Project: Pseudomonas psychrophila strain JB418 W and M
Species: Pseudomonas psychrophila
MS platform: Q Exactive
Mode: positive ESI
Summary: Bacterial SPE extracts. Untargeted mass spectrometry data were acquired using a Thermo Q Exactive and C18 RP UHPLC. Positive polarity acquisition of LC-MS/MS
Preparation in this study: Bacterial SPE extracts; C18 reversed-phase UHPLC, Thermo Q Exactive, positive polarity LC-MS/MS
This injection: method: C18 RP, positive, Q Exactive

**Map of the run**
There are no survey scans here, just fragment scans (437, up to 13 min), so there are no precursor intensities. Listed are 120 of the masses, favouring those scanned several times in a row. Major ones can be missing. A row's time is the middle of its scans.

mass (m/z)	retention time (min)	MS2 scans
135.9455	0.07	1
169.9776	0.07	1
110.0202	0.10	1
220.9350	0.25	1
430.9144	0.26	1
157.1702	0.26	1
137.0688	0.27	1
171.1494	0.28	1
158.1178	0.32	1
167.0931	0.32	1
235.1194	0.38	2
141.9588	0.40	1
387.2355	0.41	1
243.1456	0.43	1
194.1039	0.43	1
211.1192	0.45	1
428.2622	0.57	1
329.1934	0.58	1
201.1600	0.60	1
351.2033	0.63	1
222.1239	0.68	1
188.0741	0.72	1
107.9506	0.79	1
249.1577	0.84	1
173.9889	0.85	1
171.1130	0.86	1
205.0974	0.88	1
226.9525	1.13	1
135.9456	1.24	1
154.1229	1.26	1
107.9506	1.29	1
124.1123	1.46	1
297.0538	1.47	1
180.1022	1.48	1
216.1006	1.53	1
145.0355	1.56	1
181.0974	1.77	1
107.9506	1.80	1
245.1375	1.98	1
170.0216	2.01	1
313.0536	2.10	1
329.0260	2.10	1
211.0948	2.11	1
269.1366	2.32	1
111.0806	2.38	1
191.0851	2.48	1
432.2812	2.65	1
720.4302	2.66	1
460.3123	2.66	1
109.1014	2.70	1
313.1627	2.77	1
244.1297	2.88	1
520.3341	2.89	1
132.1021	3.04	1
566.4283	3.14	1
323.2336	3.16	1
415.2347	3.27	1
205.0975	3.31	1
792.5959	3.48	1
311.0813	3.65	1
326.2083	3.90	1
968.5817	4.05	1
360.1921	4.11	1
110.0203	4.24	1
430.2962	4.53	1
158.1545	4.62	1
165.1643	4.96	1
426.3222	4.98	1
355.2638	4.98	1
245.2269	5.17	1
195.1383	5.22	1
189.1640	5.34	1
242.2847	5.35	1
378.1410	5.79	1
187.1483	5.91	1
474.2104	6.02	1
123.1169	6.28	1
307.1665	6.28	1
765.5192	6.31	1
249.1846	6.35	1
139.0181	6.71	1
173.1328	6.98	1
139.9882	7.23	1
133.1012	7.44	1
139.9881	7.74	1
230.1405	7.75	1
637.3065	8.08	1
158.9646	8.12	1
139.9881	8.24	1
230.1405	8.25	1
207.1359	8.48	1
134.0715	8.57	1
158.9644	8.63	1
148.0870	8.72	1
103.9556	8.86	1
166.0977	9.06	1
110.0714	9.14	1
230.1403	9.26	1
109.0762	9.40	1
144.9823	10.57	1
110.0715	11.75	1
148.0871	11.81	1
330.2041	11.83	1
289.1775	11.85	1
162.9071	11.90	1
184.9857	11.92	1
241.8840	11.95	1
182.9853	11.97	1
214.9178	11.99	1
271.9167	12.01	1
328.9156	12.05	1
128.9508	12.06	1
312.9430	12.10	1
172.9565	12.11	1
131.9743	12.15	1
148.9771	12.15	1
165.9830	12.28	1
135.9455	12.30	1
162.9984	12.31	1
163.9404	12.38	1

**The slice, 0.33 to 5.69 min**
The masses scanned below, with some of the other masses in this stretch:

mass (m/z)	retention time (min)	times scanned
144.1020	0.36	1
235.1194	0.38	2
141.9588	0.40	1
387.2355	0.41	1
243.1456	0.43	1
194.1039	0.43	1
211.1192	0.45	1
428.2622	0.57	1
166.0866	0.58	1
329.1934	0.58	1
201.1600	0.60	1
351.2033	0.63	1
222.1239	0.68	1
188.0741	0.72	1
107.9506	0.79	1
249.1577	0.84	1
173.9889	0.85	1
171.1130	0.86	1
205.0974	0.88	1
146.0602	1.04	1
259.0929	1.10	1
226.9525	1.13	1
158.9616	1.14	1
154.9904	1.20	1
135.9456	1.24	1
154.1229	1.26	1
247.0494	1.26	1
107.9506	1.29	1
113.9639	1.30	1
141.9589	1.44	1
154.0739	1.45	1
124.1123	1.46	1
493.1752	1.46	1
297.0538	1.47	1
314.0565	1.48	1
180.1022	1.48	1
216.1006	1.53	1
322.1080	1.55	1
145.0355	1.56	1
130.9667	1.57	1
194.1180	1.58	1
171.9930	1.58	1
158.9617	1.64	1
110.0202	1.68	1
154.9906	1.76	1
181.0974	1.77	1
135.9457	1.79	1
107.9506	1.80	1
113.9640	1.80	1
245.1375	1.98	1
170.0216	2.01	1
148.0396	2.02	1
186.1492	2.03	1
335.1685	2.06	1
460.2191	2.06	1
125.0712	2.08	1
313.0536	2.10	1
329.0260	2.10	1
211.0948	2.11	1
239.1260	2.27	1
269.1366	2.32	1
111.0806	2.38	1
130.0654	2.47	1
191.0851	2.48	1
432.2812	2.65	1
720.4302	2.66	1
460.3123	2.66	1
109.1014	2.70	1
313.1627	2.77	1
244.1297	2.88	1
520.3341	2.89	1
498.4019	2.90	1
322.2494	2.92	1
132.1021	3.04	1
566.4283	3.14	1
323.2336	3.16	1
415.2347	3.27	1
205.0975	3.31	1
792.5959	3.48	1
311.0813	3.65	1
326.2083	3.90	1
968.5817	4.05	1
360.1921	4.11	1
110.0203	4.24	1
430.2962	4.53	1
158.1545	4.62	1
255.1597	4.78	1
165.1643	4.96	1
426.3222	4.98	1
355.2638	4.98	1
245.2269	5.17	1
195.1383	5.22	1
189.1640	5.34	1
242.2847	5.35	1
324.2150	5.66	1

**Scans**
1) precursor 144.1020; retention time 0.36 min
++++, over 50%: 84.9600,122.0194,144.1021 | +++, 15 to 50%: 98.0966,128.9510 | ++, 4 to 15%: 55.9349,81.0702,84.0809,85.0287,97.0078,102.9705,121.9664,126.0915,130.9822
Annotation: Composition C7H14NO2+; not identified further. This scan alone may not settle the call. Some main peaks are unassigned, so the spectrum may be mixed.

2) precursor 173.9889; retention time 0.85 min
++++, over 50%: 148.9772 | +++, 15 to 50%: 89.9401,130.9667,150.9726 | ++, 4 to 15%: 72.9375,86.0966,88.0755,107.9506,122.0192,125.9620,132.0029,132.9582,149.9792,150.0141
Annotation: Reads as inorganic or metal-containing ion. Confidence 0.80.

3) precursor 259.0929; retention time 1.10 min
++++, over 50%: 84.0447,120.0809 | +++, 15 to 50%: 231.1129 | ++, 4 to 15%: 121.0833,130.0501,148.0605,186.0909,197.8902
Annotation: Ion C10H15N2O6+, likely [M+H]+ of C10H14N2O6; structure open. Confidence 0.71. Class: Carboxylic acids and derivatives.
Fragment ions: m/z 84.0447 C4H6NO+; m/z 120.0809 C8H10N+; m/z 130.0501 C5H8NO3+; m/z 148.0605 C5H10NO4+

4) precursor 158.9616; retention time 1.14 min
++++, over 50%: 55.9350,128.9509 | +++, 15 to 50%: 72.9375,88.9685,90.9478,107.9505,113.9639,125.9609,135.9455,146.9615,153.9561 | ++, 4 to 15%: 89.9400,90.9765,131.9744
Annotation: Reads as salt cluster ion. Confidence 0.80.

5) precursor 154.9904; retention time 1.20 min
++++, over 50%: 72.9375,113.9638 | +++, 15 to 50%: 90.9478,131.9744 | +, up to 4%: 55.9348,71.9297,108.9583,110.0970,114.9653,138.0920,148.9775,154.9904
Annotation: Reads as inorganic or metal-containing ion. Confidence 0.80.

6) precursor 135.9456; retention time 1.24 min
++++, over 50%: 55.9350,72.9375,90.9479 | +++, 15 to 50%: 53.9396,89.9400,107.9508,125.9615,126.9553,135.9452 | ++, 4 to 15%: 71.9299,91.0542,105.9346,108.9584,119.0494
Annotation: Reads as inorganic or metal-containing ion. Confidence 0.80.

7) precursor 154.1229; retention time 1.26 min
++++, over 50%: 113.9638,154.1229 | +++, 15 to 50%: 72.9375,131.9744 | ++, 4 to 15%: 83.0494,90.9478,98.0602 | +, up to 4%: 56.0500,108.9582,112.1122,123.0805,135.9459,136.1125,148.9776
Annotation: Composition C9H16NO+; not identified further.

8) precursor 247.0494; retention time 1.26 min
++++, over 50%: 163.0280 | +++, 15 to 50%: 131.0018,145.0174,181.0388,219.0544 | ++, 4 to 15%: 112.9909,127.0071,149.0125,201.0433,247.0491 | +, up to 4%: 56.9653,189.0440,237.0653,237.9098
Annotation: Reads as metal adduct ion. Confidence 0.93.

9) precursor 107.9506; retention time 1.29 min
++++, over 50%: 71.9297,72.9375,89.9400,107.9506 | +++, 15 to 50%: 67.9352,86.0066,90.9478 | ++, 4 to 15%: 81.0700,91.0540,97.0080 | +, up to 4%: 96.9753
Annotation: Reads as inorganic or metal-containing ion. Confidence 0.80.

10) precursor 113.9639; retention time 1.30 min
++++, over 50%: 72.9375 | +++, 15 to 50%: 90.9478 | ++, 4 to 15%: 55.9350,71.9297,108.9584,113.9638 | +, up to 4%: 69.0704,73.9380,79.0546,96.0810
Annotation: Reads as inorganic or metal-containing ion. Confidence 0.80.

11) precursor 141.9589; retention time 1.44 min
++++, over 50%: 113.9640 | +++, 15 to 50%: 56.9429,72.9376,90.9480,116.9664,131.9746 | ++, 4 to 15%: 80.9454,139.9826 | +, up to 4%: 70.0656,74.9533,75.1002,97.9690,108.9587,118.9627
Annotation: Reads as inorganic or metal-containing ion. Confidence 0.80.

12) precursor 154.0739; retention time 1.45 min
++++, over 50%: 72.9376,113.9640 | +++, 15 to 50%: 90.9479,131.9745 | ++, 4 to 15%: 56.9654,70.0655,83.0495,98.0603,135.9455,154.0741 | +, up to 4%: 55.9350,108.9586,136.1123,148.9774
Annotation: Small ions: 98.0603 C5H8NO+, 83.0495 C5H7O+.

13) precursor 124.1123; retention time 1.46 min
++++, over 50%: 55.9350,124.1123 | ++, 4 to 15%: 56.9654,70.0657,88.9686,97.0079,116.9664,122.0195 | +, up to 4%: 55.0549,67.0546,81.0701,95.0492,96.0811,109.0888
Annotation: Tentative composition C8H14N+. May be an in-source fragment.

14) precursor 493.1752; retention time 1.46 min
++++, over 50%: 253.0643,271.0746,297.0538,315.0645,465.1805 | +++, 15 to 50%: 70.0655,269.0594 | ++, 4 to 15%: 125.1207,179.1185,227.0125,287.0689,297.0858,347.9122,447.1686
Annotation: Mass differences fit CO to 465.1805, CH2O2 to 447.1686. Small ions: 70.0655 C4H8N+. Commonly read as 70.0655 (proline immonium), though other structures fit.

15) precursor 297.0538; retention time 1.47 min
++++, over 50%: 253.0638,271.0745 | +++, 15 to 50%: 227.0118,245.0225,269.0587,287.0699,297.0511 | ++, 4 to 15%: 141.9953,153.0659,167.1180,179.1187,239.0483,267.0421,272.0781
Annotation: Probably not a sample metabolite as such: iron adduct ion, FeC11H17N2O4+. Confidence 0.79.

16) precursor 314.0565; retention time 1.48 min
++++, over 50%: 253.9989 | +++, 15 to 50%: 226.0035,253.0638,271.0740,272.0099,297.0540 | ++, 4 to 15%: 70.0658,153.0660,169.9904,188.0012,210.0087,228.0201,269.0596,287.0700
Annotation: Probably not a sample metabolite as such: iron adduct ion, FeC11H18N2O5+. Confidence 0.58.

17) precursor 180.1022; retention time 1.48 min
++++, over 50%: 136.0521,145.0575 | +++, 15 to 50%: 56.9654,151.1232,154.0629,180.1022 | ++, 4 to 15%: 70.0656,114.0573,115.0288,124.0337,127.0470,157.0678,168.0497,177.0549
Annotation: Tentative composition C10H14NO2+. Some main peaks are unassigned, so the spectrum may be mixed.

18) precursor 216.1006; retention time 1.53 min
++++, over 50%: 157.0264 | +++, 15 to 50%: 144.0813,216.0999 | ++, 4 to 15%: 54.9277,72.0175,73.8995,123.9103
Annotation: Tentative composition C11H15NNaO2+. This scan alone may not settle the call. Confidence 0.84.
Fragment ions: m/z 144.0813 C10H10N+; m/z 157.0264 C8H6NaO2+ loss of C3H9N; m/z 216.0999 precursor

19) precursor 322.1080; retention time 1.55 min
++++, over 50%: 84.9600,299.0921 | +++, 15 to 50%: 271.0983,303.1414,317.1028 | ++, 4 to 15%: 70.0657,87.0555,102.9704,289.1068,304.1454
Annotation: Probably not a sample metabolite as such: calcium adduct ion, CaC13H20N3O4+. Confidence 0.53.

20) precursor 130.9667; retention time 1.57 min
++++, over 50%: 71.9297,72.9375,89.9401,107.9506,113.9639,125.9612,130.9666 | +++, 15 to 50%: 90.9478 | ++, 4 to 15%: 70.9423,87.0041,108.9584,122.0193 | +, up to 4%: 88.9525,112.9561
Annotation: Reads as inorganic or metal-containing ion. Confidence 0.80.

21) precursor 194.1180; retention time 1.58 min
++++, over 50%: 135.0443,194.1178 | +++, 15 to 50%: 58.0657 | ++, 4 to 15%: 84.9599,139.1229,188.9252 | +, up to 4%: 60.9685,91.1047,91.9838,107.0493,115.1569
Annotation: [M]+ of C11H16NO2; best candidate, uncertain: (4-carboxyphenyl)methyl-trimethylazanium, C[N+](C)(C)Cc1ccc(C(=O)O)cc1. Confidence 0.56.
Ranked candidates for C11H16NO2 [M]+: (4-carboxyphenyl)methyl-trimethylazanium, C[N+](C)(C)Cc1ccc(C(=O)O)cc1, p=0.56; (3-carboxyphenyl)methyl-trimethylazanium, C[N+](C)(C)Cc1cccc(C(=O)O)c1, p=0.06; not listed, p=0.38
Fragment ions: m/z 58.0657 C3H8N+; m/z 107.0493 C7H7O+ loss of C4H9NO; m/z 135.0443 C8H7O2+ loss of C3H9N; m/z 194.1178 precursor

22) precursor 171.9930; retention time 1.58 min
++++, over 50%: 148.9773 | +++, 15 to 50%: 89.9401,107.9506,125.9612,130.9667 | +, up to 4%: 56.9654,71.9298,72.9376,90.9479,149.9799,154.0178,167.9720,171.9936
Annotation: Reads as inorganic or metal-containing ion. Confidence 0.80.

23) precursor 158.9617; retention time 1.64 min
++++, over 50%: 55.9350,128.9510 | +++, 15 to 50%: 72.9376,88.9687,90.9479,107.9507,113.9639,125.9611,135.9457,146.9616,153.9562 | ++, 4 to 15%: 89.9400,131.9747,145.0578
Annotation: Reads as salt cluster ion. Confidence 0.80.

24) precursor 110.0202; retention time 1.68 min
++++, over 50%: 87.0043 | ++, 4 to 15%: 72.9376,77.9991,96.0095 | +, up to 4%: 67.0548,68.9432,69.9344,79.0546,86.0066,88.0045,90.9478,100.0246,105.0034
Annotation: Reads as inorganic or metal-containing ion. Confidence 0.92.

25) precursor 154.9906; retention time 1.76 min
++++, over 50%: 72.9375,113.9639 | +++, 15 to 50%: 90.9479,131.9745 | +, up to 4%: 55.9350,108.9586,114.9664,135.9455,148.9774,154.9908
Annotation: Reads as inorganic or metal-containing ion. Confidence 0.80.

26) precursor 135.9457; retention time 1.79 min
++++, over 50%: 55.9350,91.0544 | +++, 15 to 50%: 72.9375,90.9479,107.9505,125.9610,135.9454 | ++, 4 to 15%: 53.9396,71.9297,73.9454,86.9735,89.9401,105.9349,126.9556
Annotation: Reads as inorganic or metal-containing ion. Confidence 0.80.

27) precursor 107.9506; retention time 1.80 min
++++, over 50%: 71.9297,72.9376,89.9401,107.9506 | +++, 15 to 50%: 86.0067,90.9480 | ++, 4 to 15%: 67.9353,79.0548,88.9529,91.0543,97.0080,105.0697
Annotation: Reads as inorganic or metal-containing ion. Confidence 0.80.

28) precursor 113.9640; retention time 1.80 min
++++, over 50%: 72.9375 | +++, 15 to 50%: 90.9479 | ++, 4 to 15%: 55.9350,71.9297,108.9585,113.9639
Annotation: Reads as inorganic or metal-containing ion. Confidence 0.80.

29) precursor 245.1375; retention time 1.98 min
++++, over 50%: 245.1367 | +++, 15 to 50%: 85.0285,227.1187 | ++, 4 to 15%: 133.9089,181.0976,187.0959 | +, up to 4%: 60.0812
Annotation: Small ions: 85.0285 C4H5O2+, 60.0812 C3H10N+. Commonly read as 85.0285 (the acylcarnitine marker), though other structures fit.

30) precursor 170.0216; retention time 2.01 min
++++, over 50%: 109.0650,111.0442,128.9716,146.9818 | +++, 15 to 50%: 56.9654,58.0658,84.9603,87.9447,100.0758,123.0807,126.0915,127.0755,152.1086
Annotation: Composition C8H5NNaO2+; not identified further. Another ion of the same compound would help confirm this.

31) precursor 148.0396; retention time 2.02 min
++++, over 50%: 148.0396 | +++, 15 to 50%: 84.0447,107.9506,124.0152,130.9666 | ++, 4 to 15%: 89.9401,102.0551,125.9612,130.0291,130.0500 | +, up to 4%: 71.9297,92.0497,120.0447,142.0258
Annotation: Composition C8H6NO2+; not identified further. This scan alone may not settle the call.

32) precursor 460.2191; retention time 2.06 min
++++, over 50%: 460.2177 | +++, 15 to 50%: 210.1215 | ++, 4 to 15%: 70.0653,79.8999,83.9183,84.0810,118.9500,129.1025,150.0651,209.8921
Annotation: Tentative composition C20H31N5NaO6+. This scan alone may not settle the call. Confidence 0.71.
Fragment ions: m/z 70.0653 C4H8N+; m/z 84.0810 C5H10N+; m/z 129.1025 C6H13N2O+; m/z 210.1215 C8H17N3NaO2+; m/z 460.2177 precursor

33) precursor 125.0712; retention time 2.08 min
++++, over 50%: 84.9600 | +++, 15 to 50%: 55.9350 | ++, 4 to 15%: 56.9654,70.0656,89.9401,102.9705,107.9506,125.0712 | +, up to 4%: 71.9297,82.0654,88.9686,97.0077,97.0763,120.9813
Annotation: Tentative composition C6H9N2O+. May be an in-source fragment. Some main peaks are unassigned, so the spectrum may be mixed.

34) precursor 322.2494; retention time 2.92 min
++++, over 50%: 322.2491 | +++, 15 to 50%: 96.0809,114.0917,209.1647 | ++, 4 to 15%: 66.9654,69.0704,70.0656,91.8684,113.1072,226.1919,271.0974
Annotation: Tentative composition C18H32N3O2+. Confidence 0.83.
Fragment ions: m/z 69.0704 C5H9+; m/z 70.0656 C4H8N+; m/z 96.0809 C6H10N+; m/z 113.1072 C6H13N2+; m/z 114.0917 C6H12NO+; m/z 209.1647 C12H21N2O+; m/z 226.1919 C12H24N3O+ loss of C6H8O; m/z 322.2491 precursor

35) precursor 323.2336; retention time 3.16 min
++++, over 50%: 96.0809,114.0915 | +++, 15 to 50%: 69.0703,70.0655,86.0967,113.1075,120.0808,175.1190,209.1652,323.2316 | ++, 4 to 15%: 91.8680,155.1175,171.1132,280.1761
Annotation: Tentative composition C18H31N2O3+. Confidence 0.55.
Fragment ions: m/z 69.0703 C5H9+; m/z 70.0655 C4H8N+; m/z 86.0967 C5H12N+; m/z 96.0809 C6H10N+; m/z 113.1075 C6H13N2+; m/z 114.0915 C6H12NO+; m/z 120.0808 C8H10N+; m/z 155.1175 C8H15N2O+; m/z 171.1132 C8H15N2O2+; m/z 209.1652 C12H21N2O+; m/z 323.2316 precursor

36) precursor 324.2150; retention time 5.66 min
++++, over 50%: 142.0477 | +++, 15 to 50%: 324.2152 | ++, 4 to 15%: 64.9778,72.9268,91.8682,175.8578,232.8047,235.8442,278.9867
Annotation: Tentatively Thr-C12:0, CCCCCCCCCCCC(=O)NC(C(=O)O)C(C)O or a related isomer (C16H31NO4, [M+Na]+). Confidence 0.67.
Ranked candidates for C16H31NO4 [M+Na]+: Thr-C12:0, CCCCCCCCCCCC(=O)NC(C(=O)O)C(C)O, p=0.32; not listed, p=0.68
Fragment ions: m/z 142.0477 C4H9NNaO3+; m/z 324.2152 precursor

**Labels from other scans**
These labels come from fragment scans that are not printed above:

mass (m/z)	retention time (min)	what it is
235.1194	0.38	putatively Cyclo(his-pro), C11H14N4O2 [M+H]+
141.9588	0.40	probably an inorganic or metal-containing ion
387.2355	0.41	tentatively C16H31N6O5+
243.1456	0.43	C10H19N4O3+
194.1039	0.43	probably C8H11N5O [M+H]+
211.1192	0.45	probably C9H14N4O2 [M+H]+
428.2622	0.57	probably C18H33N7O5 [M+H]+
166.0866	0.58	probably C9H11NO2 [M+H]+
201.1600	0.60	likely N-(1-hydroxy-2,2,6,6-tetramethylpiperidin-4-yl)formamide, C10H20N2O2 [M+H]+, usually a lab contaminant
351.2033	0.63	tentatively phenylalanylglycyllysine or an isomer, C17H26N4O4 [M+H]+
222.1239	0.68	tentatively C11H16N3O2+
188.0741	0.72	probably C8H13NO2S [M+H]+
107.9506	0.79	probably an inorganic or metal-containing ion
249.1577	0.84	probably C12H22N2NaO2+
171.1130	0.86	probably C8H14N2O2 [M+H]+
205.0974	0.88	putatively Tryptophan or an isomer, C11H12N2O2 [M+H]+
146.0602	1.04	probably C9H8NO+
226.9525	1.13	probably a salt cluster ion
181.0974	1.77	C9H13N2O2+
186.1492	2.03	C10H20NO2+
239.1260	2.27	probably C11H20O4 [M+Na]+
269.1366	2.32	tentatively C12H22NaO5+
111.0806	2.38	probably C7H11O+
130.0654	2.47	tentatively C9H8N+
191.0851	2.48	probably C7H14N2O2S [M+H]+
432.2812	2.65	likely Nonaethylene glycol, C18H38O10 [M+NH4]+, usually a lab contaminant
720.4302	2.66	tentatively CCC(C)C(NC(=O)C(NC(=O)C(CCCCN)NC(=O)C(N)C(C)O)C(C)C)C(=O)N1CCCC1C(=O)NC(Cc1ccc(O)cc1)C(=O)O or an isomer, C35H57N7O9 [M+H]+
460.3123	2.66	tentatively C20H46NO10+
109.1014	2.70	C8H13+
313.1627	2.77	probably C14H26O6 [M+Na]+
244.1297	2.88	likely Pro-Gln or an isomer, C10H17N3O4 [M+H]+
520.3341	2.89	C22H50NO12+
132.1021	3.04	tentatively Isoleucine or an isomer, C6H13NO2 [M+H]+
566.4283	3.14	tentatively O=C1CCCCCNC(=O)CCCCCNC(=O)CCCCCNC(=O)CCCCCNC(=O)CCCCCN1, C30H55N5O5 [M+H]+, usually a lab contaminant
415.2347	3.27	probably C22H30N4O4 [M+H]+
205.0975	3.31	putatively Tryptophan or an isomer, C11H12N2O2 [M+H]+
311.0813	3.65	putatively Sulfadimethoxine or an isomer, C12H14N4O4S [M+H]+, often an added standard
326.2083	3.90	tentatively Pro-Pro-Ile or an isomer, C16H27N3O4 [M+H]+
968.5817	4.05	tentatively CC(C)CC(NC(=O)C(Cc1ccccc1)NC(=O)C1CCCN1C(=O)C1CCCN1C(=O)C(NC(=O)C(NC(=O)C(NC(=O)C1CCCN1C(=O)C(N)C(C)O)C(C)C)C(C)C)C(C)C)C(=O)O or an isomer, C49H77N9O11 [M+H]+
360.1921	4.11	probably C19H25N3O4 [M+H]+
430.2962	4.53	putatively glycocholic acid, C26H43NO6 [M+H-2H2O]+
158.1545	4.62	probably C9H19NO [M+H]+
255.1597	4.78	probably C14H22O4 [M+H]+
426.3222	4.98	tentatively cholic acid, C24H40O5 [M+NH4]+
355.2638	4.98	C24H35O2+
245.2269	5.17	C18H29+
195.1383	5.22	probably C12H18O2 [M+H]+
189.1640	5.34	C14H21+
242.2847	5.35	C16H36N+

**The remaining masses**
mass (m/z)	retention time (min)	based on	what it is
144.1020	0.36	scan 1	probably C7H14NO2+ (the spectrum may be mixed)
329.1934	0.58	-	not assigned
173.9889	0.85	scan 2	probably an inorganic or metal-containing ion
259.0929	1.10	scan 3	probably C10H14N2O6 [M+H]+
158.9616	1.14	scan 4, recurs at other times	probably a salt cluster ion (perhaps background, or a peak's tail)
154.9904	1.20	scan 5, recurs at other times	probably an inorganic or metal-containing ion (perhaps background, or a peak's tail)
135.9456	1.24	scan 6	probably an inorganic or metal-containing ion
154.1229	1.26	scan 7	probably C9H16NO+
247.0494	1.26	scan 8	probably a metal adduct ion
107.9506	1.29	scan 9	probably an inorganic or metal-containing ion
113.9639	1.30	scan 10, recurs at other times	probably an inorganic or metal-containing ion (perhaps background, or a peak's tail)
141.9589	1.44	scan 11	probably an inorganic or metal-containing ion
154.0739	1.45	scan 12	not assigned
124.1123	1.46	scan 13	tentatively C8H14N+
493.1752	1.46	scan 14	not assigned
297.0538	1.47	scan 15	probably an iron adduct ion
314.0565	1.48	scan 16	probably an iron adduct ion
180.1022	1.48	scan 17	tentatively C10H14NO2+ (the spectrum may be mixed)
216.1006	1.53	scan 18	tentatively C11H15NNaO2+
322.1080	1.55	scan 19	probably a calcium adduct ion
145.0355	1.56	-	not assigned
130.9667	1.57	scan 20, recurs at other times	probably an inorganic or metal-containing ion (perhaps background, or a peak's tail)
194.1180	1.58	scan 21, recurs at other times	tentatively (4-carboxyphenyl)methyl-trimethylazanium, C11H16NO2 [M]+, usually a lab contaminant (perhaps background, or a peak's tail)
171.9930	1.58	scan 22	probably an inorganic or metal-containing ion
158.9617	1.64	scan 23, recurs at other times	probably a salt cluster ion (perhaps background, or a peak's tail)
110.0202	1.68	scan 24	probably an inorganic or metal-containing ion
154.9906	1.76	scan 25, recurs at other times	probably an inorganic or metal-containing ion (perhaps background, or a peak's tail)
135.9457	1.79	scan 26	probably an inorganic or metal-containing ion
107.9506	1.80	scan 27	probably an inorganic or metal-containing ion
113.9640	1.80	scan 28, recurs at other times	probably an inorganic or metal-containing ion (perhaps background, or a peak's tail)
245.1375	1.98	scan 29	not assigned
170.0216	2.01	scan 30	probably C8H5NNaO2+
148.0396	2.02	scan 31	probably C8H6NO2+
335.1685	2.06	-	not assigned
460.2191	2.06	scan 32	tentatively C20H31N5NaO6+
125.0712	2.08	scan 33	tentatively C6H9N2O+ (the spectrum may be mixed)
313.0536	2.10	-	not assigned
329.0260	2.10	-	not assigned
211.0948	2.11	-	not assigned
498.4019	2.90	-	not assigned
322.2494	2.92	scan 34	tentatively C18H32N3O2+
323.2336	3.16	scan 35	tentatively C18H31N2O3+
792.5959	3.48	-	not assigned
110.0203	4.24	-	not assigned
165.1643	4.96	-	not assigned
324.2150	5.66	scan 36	tentatively Thr-C12:0 or an isomer, C16H31NO4 [M+Na]+